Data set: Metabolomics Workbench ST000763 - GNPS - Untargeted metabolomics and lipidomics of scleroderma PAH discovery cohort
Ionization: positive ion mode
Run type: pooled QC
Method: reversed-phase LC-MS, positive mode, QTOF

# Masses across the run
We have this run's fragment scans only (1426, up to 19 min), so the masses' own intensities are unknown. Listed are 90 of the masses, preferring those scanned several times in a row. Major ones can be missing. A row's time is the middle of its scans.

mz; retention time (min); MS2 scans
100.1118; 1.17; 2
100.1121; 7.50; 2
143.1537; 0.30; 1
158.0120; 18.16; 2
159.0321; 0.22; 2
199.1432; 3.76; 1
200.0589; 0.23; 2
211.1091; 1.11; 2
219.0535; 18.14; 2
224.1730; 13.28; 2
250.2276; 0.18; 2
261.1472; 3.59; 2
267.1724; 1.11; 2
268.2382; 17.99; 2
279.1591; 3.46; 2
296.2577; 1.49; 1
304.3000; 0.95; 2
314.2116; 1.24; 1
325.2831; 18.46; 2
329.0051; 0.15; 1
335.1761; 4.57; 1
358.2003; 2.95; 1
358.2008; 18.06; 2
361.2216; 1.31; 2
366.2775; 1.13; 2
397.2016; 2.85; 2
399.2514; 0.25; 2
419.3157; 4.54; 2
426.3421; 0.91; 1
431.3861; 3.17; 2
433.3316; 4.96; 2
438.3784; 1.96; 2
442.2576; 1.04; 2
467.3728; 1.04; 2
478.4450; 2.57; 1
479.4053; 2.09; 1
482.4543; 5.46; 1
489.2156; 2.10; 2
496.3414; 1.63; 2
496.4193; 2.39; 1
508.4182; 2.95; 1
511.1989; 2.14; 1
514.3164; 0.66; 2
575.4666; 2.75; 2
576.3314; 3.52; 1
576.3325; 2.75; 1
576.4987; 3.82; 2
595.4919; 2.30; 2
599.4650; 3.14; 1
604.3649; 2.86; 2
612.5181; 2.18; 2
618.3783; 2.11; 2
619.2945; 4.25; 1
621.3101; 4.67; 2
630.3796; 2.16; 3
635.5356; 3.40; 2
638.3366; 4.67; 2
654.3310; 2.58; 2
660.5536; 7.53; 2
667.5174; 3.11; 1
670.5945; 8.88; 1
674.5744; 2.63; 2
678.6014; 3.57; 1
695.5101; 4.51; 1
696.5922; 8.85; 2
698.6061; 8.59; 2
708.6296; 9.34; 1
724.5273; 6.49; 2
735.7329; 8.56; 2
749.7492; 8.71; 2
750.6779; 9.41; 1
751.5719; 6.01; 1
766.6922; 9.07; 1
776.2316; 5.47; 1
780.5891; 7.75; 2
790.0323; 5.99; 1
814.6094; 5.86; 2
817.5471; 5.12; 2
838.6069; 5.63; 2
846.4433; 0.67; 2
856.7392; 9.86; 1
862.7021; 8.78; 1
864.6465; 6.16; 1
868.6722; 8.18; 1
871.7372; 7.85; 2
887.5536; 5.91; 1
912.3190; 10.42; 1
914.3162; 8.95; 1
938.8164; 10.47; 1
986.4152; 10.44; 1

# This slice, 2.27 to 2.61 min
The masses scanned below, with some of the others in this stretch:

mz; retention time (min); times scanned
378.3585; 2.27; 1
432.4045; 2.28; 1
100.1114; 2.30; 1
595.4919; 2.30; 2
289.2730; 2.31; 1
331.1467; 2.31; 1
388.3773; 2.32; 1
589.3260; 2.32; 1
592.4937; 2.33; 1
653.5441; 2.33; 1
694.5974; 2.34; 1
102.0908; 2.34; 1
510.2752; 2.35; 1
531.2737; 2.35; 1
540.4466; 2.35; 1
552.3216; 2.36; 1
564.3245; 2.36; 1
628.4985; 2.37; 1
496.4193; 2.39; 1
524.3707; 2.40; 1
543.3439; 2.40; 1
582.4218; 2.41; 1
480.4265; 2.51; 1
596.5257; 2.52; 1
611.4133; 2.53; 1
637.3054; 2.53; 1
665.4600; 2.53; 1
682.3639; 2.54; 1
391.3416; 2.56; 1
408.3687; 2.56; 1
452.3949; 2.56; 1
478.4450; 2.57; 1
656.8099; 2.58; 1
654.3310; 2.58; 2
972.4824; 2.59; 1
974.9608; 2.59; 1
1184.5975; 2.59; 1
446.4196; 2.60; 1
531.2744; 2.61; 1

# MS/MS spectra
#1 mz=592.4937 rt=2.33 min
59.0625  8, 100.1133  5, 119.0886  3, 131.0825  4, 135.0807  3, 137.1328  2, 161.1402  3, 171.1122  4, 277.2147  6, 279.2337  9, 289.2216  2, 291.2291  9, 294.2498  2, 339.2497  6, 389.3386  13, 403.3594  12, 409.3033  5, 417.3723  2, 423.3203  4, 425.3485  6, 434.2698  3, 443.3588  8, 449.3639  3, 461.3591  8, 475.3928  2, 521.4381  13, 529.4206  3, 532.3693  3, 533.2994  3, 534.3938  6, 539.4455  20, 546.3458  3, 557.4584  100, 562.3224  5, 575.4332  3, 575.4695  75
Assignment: C36H66NO5+; most likely C36H62O5 as [M+NH4]+. No structure assigned. (p = 0.89).
Peaks:
m/z 277.2147 C18H29O2+
m/z 279.2337 C18H31O2+
m/z 389.3386 C26H45O2+
m/z 403.3594 C27H47O2+
m/z 521.4381 C36H57O2+
m/z 539.4455 C36H59O3+ (2 H2O + NH3 lost)
m/z 557.4584 C36H61O4+ (H2O + NH3 lost)
m/z 575.4695 C36H63O5+ (NH3 lost)

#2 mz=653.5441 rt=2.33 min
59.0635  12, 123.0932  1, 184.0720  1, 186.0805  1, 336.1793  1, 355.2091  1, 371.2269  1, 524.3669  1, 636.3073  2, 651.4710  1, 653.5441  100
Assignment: Ion formula probably C38H73N2O6+. Another ion of the same compound would help confirm this.

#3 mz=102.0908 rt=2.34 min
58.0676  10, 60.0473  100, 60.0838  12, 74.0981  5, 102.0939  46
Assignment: Ion formula probably C5H12NO+.

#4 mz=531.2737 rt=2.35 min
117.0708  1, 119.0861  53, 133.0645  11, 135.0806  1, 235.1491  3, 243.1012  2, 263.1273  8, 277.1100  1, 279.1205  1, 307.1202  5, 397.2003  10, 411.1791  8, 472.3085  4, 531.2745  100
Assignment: Small ions: 119.0861 C9H11+. Tentative formulas, best first: C25H43N2O8S+ 0.11.

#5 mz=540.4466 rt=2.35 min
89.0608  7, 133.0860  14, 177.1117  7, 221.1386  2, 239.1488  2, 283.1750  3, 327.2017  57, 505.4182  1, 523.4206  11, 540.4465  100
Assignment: C28H62NO8+; most likely C28H58O8 as [M+NH4]+. No structure assigned. (p = 0.87).
Structure candidates for C28H58O8 [M+NH4]+, most likely first:
CCCCCCCCCCCCCCOCCOCCOCCOCCOCCOCCOCCO 0.26
CCCCCCCCCCCCC(C)OCCOCCOCCOCCOCCOCCOCCO (in silico) 0.06
not listed 0.68
Peaks:
m/z 283.1750 C12H27O7+
m/z 327.2017 C14H31O8+
m/z 523.4206 C28H59O8+ (NH3 lost)
m/z 540.4465 precursor

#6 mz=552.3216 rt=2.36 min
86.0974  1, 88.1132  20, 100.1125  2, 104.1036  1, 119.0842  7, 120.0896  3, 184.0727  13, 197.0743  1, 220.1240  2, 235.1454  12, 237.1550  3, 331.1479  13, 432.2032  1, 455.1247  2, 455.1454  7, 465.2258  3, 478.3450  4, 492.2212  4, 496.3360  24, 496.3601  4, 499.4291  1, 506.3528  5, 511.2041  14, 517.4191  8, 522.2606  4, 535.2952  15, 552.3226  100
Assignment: Neutral losses: NH3 to 535.2952. Small ions: 100.1125 C6H14N+, 88.1132 C5H14N+.

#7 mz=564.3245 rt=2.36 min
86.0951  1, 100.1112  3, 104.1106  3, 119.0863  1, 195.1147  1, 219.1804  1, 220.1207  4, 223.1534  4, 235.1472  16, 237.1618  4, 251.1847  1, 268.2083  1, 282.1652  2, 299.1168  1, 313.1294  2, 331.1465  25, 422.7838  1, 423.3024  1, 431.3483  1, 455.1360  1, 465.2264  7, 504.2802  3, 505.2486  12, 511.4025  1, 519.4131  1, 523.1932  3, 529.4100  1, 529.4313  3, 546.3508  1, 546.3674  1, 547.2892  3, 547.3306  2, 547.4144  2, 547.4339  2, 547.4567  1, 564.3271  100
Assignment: Neutral losses: C3H9N to 505.2486. Small ions: 100.1112 C6H14N+.

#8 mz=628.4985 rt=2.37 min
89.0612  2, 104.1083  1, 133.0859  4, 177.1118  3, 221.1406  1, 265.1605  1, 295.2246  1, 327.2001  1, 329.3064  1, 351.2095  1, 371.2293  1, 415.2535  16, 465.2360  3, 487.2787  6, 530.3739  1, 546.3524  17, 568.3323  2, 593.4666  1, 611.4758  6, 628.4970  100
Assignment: C32H70NO10+; most likely C32H66O10 as [M+NH4]+. No structure assigned. (p = 0.84). Likely class: Organooxygen compounds.
Structure candidates for C32H66O10 [M+NH4]+, most likely first:
CCCCCCCCCCCCCCOCCOCCOCCOCCOCCOCCOCCOCCOCCO 0.44
CCCCCCCCCCCCC(C)OCCOCCOCCOCCOCCOCCOCCOCCOCCO (in silico) 0.03
not listed 0.53
Peaks:
m/z 133.0859 C6H13O3+
m/z 177.1118 C8H17O4+
m/z 265.1605 C19H21O+
m/z 295.2246 C18H31O3+
m/z 327.2001 C14H31O8+
m/z 371.2293 C16H35O9+
m/z 415.2535 C18H39O10+
m/z 611.4758 C32H67O10+ (NH3 lost)
m/z 628.4970 precursor

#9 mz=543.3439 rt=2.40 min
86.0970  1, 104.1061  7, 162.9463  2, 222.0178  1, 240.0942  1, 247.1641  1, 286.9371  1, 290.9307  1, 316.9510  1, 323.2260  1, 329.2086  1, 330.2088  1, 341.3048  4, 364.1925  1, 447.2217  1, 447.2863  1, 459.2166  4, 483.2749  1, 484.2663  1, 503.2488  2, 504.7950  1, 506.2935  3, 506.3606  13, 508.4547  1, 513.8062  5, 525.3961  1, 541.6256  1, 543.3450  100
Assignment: Small ions: 104.1061 C5H14NO+, 86.0970 C5H12N+. Possible markers: 104.1061 (choline).

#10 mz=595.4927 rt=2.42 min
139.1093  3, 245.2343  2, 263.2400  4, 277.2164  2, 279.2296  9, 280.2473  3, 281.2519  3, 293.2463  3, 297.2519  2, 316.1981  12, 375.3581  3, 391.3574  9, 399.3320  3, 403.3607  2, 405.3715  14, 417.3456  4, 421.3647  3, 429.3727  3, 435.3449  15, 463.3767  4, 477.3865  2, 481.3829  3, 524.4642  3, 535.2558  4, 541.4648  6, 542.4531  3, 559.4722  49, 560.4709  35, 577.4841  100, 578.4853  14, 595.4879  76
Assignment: C36H67O6+; most likely C36H66O6 as [M+H]+. No structure assigned. (p = 0.86).
Peaks:
m/z 391.3574 C26H47O2+
m/z 405.3715 C27H49O2+
m/z 435.3449 C27H47O4+
m/z 541.4648 C36H61O3+ (3 H2O lost)
m/z 559.4722 C36H63O4+ (2 H2O lost)
m/z 577.4841 C36H65O5+ (H2O lost)
m/z 595.4879 precursor

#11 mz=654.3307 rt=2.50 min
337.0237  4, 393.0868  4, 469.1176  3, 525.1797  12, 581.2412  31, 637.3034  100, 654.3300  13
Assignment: Tentatively CC(C)(C)c1ccc(OP2(=O)OCC3(CO2)COP(=O)(Oc2ccc(C(C)(C)C)cc2C(C)(C)C)OC3)c(C(C)(C)C)c1 (C33H50O8P2, [M+NH4]+). (p = 0.63).
Structure candidates for C33H50O8P2 [M+NH4]+, most likely first:
CC(C)(C)c1ccc(OP2(=O)OCC3(CO2)COP(=O)(Oc2ccc(C(C)(C)C)cc2C(C)(C)C)OC3)c(C(C)(C)C)c1 0.63
not listed 0.37
Peaks:
m/z 393.0868 C15H23O8P2+
m/z 525.1797 C25H35O8P2+
m/z 581.2412 C29H43O8P2+ (C4H11N lost)
m/z 637.3034 C33H51O8P2+ (NH3 lost)
m/z 654.3300 precursor

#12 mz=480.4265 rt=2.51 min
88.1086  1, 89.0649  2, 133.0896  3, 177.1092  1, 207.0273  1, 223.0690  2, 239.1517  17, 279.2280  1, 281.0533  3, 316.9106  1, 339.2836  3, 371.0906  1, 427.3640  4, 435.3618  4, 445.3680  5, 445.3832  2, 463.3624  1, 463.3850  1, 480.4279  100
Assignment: Ion formula probably C26H58NO6+.

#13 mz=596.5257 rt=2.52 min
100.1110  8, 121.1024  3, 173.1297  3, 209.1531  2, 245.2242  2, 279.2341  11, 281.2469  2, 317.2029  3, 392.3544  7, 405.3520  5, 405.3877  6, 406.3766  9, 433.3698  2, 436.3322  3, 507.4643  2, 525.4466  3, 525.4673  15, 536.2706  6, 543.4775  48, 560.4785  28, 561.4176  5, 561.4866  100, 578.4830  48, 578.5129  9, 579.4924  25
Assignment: Ion formula probably C36H70NO5+. A better scan would help confirm this. (p = 0.73).
Peaks:
m/z 392.3544 C25H46NO2+
m/z 525.4673 C36H61O2+
m/z 543.4775 C36H63O3+ (2 H2O + NH3 lost)
m/z 560.4785 C36H64O4+•
m/z 561.4866 C36H65O4+ (H2O + NH3 lost)
m/z 578.5129 C36H68NO4+ (H2O lost)

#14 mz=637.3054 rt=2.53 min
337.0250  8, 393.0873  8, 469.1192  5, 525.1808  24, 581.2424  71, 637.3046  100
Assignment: Appears at about the same time as scan 11, and the two masses fit one molecule, C33H50O8P2, as [M+NH4]+ there and [M+H]+ here. That would make the ion C33H51O8P2+.
Peaks:
m/z 393.0873 C15H23O8P2+
m/z 469.1192 C21H27O8P2+
m/z 525.1808 C25H35O8P2+
m/z 581.2424 C29H43O8P2+ (C4H8 lost)
m/z 637.3046 precursor

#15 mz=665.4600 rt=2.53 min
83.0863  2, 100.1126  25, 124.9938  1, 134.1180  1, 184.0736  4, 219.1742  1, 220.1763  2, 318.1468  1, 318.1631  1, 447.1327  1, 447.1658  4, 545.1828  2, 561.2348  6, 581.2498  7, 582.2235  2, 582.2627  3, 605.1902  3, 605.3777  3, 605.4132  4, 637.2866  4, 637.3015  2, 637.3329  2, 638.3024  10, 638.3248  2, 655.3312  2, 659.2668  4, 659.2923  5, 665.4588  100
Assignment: Small ions: 134.1180 C6H16NO2+, 100.1126 C6H14N+, 83.0863 C6H11+.

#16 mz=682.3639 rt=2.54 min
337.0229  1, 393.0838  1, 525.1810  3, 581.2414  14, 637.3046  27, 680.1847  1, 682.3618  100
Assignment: Neutral losses: C2H7N to 637.3046. Tentative formulas, best first: C31H56NO15+ 0.40; C35H56NO10S+ 0.09.

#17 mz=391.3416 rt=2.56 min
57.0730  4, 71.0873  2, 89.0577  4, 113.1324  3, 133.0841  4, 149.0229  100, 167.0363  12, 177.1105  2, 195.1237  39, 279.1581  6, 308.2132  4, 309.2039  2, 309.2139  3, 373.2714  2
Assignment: The ion is C22H47O5+. A better scan would help confirm this.

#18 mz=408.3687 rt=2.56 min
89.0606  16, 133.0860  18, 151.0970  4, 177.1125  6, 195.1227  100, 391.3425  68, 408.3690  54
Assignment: [M+NH4]+ of C22H46O5; a weak lead is 2-[2-[2-(2-tetradecoxyethoxy)ethoxy]ethoxy]ethanol, CCCCCCCCCCCCCCOCCOCCOCCOCCO or something close to it. (p = 0.51). Likely class: Organooxygen compounds.
Peaks:
m/z 151.0970 C6H15O4+
m/z 195.1227 C8H19O5+
m/z 391.3425 C22H47O5+ (NH3 lost)
m/z 408.3690 precursor

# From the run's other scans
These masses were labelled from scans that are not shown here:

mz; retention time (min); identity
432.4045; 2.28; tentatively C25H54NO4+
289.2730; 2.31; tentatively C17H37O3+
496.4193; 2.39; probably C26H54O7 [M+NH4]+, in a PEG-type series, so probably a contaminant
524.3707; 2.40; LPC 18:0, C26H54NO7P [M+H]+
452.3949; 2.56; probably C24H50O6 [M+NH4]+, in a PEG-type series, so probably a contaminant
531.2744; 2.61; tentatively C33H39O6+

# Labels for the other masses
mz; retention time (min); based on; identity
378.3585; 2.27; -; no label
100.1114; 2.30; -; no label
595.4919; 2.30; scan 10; probably C36H66O6 [M+H]+
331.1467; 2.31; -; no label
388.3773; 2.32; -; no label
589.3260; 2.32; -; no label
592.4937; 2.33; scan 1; probably C36H62O5 [M+NH4]+
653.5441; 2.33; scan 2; tentatively C38H73N2O6+
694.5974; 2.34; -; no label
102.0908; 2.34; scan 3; tentatively C5H12NO+
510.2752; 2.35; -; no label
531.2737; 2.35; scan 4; no label
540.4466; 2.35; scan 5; probably C28H58O8 [M+NH4]+, in a PEG-type series, so probably a contaminant
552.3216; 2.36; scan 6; no label
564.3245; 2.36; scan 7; no label
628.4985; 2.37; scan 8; probably C32H66O10 [M+NH4]+
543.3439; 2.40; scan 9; no label
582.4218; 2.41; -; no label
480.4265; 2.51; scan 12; tentatively C26H58NO6+
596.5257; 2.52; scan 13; tentatively C36H70NO5+
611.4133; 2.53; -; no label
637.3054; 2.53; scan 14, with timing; probably [M+H]+ of the molecule that gives 654.3310 (C33H50O8P2), usually a lab contaminant
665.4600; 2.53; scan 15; no label
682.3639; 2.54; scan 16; no label
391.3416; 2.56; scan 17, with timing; probably [M+H]+ of the molecule that gives 408.3687 (C22H46O5), usually a lab contaminant
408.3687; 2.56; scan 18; tentatively 2-[2-[2-(2-tetradecoxyethoxy)ethoxy]ethoxy]ethanol or an isomer, C22H46O5 [M+NH4]+, usually a lab contaminant
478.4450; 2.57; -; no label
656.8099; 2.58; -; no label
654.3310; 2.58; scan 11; tentatively CC(C)(C)c1ccc(OP2(=O)OCC3(CO2)COP(=O)(Oc2ccc(C(C)(C)C)cc2C(C)(C)C)OC3)c(C(C)(C)C)c1, C33H50O8P2 [M+NH4]+, usually a lab contaminant
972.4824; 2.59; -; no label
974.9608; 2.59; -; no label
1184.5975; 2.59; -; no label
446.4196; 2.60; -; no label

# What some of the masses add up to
- At 2.56 min, 2 masses probably come from one molecule, tentatively 2-[2-[2-(2-tetradecoxyethoxy)ethoxy]ethoxy]ethanol or an isomer (C22H46O5), usually a lab contaminant: 408.3687 [M+NH4]+ and 391.3416 [M+H]+.
- At 2.58 min, 2 masses probably come from one molecule, tentatively CC(C)(C)c1ccc(OP2(=O)OCC3(CO2)COP(=O)(Oc2ccc(C(C)(C)C)cc2C(C)(C)C)OC3)c(C(C)(C)C)c1 (C33H50O8P2), usually a lab contaminant: 654.3310 [M+NH4]+ and 637.3054 [M+H]+.